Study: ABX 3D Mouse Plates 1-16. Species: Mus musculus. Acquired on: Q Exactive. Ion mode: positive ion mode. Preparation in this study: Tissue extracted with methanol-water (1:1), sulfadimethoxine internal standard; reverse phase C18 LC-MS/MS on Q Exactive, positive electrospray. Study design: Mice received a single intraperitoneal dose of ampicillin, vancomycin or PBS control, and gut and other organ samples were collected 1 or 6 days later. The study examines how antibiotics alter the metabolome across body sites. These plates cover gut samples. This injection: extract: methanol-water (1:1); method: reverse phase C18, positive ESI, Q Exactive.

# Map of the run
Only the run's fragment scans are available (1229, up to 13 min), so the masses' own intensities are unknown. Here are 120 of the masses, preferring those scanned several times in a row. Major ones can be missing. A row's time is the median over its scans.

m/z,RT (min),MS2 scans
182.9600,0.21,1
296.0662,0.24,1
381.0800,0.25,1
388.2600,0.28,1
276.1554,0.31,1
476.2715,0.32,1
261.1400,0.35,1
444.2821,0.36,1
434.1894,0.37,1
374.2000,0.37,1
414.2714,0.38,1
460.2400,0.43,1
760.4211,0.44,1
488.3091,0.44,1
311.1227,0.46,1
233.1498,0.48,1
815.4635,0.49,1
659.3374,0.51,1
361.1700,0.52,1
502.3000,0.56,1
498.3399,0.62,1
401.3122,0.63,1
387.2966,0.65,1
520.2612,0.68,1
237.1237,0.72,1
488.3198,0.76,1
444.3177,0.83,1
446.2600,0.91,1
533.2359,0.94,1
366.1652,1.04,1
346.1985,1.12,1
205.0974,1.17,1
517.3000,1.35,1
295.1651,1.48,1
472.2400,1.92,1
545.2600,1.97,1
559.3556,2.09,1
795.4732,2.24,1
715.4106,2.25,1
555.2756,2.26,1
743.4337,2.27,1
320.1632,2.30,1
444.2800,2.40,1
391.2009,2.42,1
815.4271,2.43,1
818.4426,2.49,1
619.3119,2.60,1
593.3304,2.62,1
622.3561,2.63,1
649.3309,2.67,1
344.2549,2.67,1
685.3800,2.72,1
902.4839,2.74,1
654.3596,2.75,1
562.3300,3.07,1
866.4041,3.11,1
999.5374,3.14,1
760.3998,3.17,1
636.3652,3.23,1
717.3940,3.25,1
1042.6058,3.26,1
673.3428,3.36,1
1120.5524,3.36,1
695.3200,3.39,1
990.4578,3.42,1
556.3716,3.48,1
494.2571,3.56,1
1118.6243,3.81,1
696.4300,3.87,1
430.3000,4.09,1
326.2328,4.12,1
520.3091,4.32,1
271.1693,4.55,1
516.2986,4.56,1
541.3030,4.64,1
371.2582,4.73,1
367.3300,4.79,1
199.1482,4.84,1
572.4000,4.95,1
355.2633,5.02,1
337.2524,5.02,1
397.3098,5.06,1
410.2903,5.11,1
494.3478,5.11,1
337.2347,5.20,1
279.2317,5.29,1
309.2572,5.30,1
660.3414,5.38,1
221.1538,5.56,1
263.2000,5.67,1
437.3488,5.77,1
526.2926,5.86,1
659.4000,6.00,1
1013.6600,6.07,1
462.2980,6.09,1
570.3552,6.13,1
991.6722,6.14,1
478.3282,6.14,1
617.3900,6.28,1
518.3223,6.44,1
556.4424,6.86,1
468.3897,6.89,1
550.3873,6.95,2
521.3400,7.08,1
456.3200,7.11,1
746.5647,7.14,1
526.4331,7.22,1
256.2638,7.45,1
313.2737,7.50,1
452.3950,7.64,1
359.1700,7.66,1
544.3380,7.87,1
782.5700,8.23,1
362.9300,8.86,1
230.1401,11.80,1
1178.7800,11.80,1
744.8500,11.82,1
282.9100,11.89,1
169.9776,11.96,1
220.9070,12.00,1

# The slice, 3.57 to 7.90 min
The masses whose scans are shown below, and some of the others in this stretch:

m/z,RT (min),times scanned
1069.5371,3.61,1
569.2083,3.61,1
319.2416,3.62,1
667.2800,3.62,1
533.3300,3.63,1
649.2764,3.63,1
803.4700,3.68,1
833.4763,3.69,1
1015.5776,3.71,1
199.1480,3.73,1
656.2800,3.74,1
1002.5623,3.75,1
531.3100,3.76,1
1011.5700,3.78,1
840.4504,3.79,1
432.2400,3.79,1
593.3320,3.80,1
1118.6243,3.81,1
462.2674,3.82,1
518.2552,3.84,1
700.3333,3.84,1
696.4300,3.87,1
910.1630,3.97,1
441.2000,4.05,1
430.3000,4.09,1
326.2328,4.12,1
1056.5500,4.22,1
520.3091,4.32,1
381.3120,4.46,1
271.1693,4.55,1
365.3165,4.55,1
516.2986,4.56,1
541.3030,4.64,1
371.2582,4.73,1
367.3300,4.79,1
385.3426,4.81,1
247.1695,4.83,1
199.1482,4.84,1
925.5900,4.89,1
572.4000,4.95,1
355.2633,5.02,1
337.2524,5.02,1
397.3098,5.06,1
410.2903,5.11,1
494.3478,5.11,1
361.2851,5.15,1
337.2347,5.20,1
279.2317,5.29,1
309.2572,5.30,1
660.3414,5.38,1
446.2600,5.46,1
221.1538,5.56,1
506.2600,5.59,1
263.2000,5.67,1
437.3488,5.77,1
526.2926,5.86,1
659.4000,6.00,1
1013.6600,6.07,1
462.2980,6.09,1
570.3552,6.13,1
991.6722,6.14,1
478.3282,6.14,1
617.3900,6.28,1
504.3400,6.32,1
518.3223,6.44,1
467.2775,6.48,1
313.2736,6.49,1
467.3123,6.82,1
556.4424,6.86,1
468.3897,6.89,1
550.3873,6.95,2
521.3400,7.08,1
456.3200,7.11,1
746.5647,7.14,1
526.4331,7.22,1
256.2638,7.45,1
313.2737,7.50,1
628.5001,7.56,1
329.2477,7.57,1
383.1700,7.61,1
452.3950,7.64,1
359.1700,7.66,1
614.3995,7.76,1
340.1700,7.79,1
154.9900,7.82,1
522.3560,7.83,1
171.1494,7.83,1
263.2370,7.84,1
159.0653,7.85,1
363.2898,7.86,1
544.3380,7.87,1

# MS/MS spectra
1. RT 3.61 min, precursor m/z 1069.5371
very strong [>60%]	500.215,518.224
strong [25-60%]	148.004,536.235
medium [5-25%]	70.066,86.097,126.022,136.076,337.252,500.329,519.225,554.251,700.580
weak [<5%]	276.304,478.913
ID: Low-mass fragments fit 136.076 C8H10NO+, 86.097 C5H12N+, 70.066 C4H8N+. Often a marker: 86.097 (leucine or isoleucine immonium); isomers are possible. No formula scored well. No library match.

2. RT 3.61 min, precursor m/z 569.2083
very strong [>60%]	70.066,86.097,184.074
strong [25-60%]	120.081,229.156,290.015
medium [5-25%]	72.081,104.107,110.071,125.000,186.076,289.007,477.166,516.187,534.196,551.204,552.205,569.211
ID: Low-mass fragments fit 120.081 C8H10N+, 110.071 C5H8N3+, 104.107 C5H14NO+, 86.097 C5H12N+, 70.066 C4H8N+. Often a marker: 120.081 (phenylalanine immonium), 70.066 (proline immonium); isomers are possible. No formula scored well. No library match.

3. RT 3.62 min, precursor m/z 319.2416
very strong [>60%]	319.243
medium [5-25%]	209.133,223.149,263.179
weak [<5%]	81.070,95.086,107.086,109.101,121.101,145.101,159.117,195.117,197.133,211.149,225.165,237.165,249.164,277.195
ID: Precursor loses C3H6 to 277.195, C4H8 to 263.179. Tentative composition C24H31+. The call may need more than this one scan.

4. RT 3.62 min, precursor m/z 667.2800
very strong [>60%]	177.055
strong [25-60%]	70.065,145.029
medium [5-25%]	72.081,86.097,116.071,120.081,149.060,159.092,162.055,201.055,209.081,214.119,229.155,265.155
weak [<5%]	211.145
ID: Low-mass fragments fit 159.092 C10H11N2+, 120.081 C8H10N+, 86.097 C5H12N+, 72.081 C4H10N+, 70.065 C4H8N+. Often a marker: 86.097 (leucine or isoleucine immonium), 70.065 (proline immonium); isomers are possible. No formula scored well. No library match.

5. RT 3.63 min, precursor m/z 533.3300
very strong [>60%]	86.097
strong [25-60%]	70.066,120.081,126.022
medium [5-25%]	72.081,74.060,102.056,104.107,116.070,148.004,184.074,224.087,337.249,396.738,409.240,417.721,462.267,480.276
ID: Tentative composition C26H46N4NaO6+. This ion alone may not settle the call.

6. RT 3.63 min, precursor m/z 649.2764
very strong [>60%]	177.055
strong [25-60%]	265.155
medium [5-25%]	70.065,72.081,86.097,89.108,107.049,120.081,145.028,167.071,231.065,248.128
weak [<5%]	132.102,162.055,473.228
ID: Likely formula C35H40N2O10 ([M+H]+, ion C35H41N2O10+). This scan alone may not settle the call.

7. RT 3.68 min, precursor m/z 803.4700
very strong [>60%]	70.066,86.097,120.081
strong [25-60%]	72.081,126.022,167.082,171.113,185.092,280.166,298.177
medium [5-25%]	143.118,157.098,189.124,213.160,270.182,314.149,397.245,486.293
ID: Tentative composition C39H63N8O10+.

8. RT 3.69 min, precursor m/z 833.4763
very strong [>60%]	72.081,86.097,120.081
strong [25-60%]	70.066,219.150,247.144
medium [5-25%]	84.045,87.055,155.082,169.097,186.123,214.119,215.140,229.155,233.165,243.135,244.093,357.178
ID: Fragment formulas: 120.081 C8H10N+, 86.097 C5H12N+. Likely formula C40H64N8O11 ([M+H]+, ion C40H65N8O11+). Class: Carboxylic acids and derivatives.

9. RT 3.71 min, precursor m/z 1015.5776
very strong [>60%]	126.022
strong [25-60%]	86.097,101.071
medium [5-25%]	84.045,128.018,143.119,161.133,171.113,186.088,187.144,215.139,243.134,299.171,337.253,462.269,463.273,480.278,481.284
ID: Low-mass fragments fit 171.113 C8H15N2O2+, 161.133 C12H17+, 143.119 C7H15N2O+, 101.071 C4H9N2O+, 86.097 C5H12N+. Often a marker: 86.097 (leucine or isoleucine immonium); isomers are possible. No formula scored well. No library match.

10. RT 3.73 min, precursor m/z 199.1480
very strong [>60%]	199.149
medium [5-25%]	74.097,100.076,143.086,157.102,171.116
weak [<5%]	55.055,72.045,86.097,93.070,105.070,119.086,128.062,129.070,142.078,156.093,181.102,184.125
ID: Precursor loses C2H4 to 171.116, C3H6 to 157.102, C4H8 to 143.086. Low-mass fragments fit 171.116 C13H15+, 157.102 C12H13+, 143.086 C11H11+, 129.070 C10H9+, 119.086 C9H11+. No formula scored well. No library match.

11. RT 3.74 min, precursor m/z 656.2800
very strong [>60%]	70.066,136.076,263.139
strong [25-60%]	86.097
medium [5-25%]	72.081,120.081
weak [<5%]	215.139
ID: Low-mass fragments fit 136.076 C8H10NO+, 120.081 C8H10N+, 86.097 C5H12N+, 72.081 C4H10N+, 70.066 C4H8N+. Often a marker: 136.076 (tyrosine immonium), 86.097 (leucine or isoleucine immonium), 70.066 (proline immonium); isomers are possible. No formula scored well. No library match.

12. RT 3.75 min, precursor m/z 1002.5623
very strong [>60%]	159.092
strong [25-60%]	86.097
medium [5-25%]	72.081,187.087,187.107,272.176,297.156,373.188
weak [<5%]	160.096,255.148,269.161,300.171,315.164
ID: [M+H]+ of C47H75N11O13; a weak lead is CCC(C)C(NC(=O)C(Cc1c[nH]c2ccccc12)NC(=O)C(C)NC(=O)C(CC(C)C)NC(=O)C(CC(C)C)NC(=O)C(N)CO)C(=O)NC(C(=O)NC(CCC(N)=O)C(=O)NC(C)C(=O)O)C(C)O or something close to it.

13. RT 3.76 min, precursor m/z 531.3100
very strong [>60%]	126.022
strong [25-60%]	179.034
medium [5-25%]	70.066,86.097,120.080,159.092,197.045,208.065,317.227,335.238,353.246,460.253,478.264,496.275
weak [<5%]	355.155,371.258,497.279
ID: Precursor loses H2O + NH3 to 496.275. Likely formula C26H43NO7S ([M+NH4]+, ion C26H47N2O7S+).
Chance of each structure for C26H43NO7S [M+NH4]+:
0.11 CC(CCC(=O)NCCS(=O)(=O)O)C1CCC2C3C(=O)C(O)C4CC(O)CCC4(C)C3CCC12C (in silico)
0.04 7-oxo-taurodeoxycholate, CC(CCC(=O)NCCS(=O)(=O)O)C1CCC2C3C(=O)CC4CC(O)CCC4(C)C3CC(O)C12C
0.85 none of these

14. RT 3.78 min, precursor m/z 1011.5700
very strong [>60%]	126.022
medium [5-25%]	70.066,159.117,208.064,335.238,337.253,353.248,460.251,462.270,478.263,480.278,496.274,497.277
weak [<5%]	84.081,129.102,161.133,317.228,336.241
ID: Low-mass fragments fit 159.117 C12H15+, 70.066 C4H8N+. No formula scored well. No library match.

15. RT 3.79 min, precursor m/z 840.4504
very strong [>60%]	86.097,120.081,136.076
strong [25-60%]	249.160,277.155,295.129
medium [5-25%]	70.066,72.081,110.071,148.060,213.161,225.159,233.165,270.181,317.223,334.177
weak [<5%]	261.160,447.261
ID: Assigned product ions: 249.160 C14H21N2O2+, 136.076 C8H10NO+, 120.081 C8H10N+, 86.097 C5H12N+. Likely formula C42H61N7O11 ([M+H]+, ion C42H62N7O11+).

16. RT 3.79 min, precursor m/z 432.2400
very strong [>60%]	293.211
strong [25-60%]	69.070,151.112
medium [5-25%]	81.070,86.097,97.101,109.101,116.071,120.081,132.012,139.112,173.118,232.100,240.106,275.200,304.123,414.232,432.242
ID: Low-mass fragments fit 173.118 C9H17O3+, 151.112 C10H15O+, 86.097 C5H12N+, 81.070 C6H9+, 69.070 C5H9+. Often a marker: 86.097 (leucine or isoleucine immonium); isomers are possible. Ranked ion formulas (unconfirmed): C21H38NO6S+, score 0.46. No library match.

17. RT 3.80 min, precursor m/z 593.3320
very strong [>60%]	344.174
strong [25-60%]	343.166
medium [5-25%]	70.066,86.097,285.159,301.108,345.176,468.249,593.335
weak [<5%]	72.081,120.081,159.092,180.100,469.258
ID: Fragments: 468.249 C26H34N3O5+, 343.166 C19H23N2O4+, 285.159 C17H21N2O2+, 159.092 C10H11N2+, 86.097 C5H12N+, 70.066 C4H8N+. Likely formula C33H44N4O6 ([M+H]+, ion C33H45N4O6+).
Chance of each structure for C33H44N4O6 [M+H]+:
0.16 CCC1=C(C)C(Cc2[nH]c(C=C3N=C(CC4NC(=O)C(C)C4CC)C(C)=C3CCC(=O)O)c(CCC(=O)O)c2C)NC1=O (in silico)
0.84 none of these

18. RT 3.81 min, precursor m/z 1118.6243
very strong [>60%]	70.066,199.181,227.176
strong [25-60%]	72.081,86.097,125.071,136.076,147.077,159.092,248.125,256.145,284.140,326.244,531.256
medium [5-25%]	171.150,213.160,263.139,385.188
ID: Tentative composition C56H84N11O13+.

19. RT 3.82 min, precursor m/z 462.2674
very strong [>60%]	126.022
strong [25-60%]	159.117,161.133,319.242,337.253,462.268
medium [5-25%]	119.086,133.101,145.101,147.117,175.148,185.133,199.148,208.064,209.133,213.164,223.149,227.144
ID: Peaks explained: 337.253 C24H33O+, 126.022 C2H8NO3S+. Tentative composition C26H40NO4S+.

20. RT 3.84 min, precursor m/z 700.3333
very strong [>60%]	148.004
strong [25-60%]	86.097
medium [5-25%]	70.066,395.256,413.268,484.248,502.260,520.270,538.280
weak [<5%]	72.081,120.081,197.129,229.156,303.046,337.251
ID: Precursor loses C6H10O5 to 538.280, C6H12O6 to 520.270. Low-mass fragments fit 86.097 C5H12N+, 70.066 C4H8N+. Often a marker: 86.097 (leucine or isoleucine immonium), 70.066 (proline immonium); isomers are possible. No formula scored well. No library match.

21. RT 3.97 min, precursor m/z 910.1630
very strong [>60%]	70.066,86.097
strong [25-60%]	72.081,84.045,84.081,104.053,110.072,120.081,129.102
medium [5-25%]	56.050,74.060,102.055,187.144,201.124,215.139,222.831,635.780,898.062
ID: Low-mass fragments fit 129.102 C6H13N2O+, 86.097 C5H12N+, 84.081 C5H10N+, 72.081 C4H10N+, 70.066 C4H8N+. Often a marker: 86.097 (leucine or isoleucine immonium), 84.081 (lysine or pipecolate immonium), 70.066 (proline immonium); isomers are possible. No formula scored well. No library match.

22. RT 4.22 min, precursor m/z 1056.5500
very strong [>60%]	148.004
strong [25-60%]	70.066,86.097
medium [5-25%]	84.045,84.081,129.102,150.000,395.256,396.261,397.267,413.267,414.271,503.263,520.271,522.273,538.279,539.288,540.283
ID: Low-mass fragments fit 129.102 C6H13N2O+, 86.097 C5H12N+, 84.081 C5H10N+, 84.045 C4H6NO+, 70.066 C4H8N+. Often a marker: 86.097 (leucine or isoleucine immonium), 84.081 (lysine or pipecolate immonium), 84.045 (glutamate or glutamine fragment); isomers are possible. No formula scored well. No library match.

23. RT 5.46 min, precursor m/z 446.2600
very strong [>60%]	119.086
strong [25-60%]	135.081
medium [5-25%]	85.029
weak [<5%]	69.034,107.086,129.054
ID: Low-mass fragments fit 135.081 C9H11O+, 119.086 C9H11+, 85.029 C4H5O2+. Ranked ion formulas (unconfirmed): C18H40NO11+, score 0.57. If right, neutral C18H36O11, [M+NH4]+. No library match.

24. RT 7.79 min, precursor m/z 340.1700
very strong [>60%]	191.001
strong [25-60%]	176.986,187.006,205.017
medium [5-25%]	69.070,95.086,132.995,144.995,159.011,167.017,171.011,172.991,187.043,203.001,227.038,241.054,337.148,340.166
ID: Low-mass fragments fit 95.086 C7H11+, 69.070 C5H9+. No formula scored well. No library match.

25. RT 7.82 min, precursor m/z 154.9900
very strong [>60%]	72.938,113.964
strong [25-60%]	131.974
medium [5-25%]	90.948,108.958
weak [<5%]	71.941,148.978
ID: Reads as inorganic or metal-containing ion.

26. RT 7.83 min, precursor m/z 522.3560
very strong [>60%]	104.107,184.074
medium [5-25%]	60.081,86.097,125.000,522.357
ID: Assigned ions: 184.074 C5H15NO4P+, 104.107 C5H14NO+. lysophosphatidylcholine; LPC 18:1; C26H52NO7P; [M+H]+. Double-bond position and branching are not determined.

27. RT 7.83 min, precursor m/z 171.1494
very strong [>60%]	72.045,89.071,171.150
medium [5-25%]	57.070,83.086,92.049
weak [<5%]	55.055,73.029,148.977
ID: Likely formula C9H18N2O ([M+H]+, ion C9H19N2O+).
Chance of each structure for C9H18N2O [M+H]+:
0.28 3-Cyclohexyl-1,1-dimethylurea, CN(C)C(=O)NC1CCCCC1
0.72 none of these

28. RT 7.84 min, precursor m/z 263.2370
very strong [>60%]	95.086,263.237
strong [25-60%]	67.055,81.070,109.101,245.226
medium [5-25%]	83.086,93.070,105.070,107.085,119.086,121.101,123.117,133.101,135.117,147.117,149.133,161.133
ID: Precursor loses H2O to 245.226. Composition C18H31O+; not identified further. Class: Fatty Acyls.

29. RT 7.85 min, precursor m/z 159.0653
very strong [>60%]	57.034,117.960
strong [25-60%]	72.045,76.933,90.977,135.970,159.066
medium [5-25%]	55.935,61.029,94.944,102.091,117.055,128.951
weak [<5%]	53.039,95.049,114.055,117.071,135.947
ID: Tentative composition C7H11O4+.

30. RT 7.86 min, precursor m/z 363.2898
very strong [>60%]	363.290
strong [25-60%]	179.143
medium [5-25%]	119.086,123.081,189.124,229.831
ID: Tentative composition C23H39O3+.

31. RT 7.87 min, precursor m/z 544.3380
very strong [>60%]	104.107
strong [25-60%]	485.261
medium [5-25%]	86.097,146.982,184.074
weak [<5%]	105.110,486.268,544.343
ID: Elutes with scan 26, and together they fit one molecule, C26H52NO7P, as [M+H]+ there and [M+Na]+ here. That would make the ion C26H52NNaO7P+.

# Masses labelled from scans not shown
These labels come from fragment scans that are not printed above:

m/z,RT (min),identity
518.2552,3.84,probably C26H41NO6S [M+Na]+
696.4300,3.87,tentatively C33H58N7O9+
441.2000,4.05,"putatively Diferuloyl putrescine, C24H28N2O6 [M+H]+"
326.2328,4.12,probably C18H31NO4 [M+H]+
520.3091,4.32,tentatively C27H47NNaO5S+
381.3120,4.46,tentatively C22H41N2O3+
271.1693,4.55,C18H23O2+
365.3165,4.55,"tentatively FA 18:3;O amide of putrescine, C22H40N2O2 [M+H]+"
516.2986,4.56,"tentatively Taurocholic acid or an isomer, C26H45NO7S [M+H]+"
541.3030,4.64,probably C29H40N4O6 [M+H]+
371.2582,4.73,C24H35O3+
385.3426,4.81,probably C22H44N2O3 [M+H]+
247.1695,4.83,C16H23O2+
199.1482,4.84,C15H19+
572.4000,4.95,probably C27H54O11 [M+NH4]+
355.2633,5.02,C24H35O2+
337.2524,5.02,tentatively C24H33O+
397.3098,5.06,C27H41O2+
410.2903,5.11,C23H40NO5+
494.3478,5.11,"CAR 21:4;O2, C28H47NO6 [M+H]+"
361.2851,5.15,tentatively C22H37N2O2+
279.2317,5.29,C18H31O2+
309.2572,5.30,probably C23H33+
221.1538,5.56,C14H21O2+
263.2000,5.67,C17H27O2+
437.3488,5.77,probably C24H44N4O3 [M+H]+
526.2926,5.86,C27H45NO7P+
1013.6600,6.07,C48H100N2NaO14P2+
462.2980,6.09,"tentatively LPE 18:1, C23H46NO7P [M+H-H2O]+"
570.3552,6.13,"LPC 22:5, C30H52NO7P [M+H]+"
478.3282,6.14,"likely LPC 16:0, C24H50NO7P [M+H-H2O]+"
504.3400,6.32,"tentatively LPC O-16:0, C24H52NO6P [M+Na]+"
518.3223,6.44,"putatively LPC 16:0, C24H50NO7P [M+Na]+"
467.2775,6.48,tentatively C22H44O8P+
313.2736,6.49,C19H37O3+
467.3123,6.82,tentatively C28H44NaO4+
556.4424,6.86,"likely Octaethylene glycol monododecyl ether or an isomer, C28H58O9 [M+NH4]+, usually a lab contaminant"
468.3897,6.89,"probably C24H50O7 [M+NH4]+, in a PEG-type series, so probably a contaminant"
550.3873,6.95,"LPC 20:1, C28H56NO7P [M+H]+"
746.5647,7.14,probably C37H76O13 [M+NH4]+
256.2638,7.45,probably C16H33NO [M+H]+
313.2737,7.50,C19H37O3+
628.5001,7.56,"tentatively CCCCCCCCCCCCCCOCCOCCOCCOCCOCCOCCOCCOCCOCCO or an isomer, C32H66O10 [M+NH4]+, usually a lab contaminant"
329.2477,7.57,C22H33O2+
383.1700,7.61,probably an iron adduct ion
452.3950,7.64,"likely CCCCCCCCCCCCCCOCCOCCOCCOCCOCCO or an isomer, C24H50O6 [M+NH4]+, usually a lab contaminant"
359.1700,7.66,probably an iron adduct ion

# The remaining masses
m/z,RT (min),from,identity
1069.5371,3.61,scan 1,unassigned
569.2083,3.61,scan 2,unassigned
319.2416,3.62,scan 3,tentatively C24H31+
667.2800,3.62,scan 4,unassigned
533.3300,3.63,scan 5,tentatively C26H46N4NaO6+
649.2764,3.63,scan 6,probably C35H40N2O10 [M+H]+
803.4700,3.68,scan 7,tentatively C39H63N8O10+
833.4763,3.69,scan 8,probably C40H64N8O11 [M+H]+
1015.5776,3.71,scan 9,unassigned
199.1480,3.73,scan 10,unassigned
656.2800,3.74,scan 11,unassigned
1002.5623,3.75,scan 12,"tentatively CCC(C)C(NC(=O)C(Cc1c[nH]c2ccccc12)NC(=O)C(C)NC(=O)C(CC(C)C)NC(=O)C(CC(C)C)NC(=O)C(N)CO)C(=O)NC(C(=O)NC(CCC(N)=O)C(=O)NC(C)C(=O)O)C(C)O or an isomer, C47H75N11O13 [M+H]+"
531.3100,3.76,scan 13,probably C26H43NO7S [M+NH4]+
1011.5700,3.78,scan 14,unassigned
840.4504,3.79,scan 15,probably C42H61N7O11 [M+H]+
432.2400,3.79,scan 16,unassigned
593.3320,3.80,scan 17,probably C33H44N4O6 [M+H]+
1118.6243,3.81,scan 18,tentatively C56H84N11O13+
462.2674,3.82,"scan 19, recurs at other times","tentatively C26H40NO4S+ (perhaps background, or a peak's tail)"
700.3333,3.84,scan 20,unassigned
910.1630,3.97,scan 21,unassigned
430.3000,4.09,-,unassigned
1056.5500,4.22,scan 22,unassigned
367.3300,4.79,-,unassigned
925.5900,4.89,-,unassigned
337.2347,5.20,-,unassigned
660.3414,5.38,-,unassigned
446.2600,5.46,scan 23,unassigned
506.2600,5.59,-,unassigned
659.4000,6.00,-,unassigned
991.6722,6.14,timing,probably [2M+H]+ of the molecule that gives 478.3282 (likely LPC 16:0)
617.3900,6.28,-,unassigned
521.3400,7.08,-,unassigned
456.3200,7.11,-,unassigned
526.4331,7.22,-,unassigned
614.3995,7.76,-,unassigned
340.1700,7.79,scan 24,unassigned
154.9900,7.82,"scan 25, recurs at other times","probably an inorganic or metal-containing ion (perhaps background, or a peak's tail)"
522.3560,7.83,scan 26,"LPC 18:1, C26H52NO7P [M+H]+"
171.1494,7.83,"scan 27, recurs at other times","probably C9H18N2O [M+H]+ (perhaps background, or a peak's tail)"
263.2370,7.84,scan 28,C18H31O+
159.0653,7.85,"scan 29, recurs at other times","tentatively C7H11O4+ (perhaps background, or a peak's tail)"
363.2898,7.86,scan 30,tentatively C23H39O3+
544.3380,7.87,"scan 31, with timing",probably [M+Na]+ of the molecule that gives 522.3560 (LPC 18:1)

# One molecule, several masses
- At 6.14 min, 2 masses probably come from one molecule, likely LPC 16:0 (C24H50NO7P): 478.3282 [M+H-H2O]+ and 991.6722 [2M+H]+.
- At 7.83 min, 2 masses probably come from one molecule, LPC 18:1 (C26H52NO7P): 522.3560 [M+H]+ and 544.3380 [M+Na]+.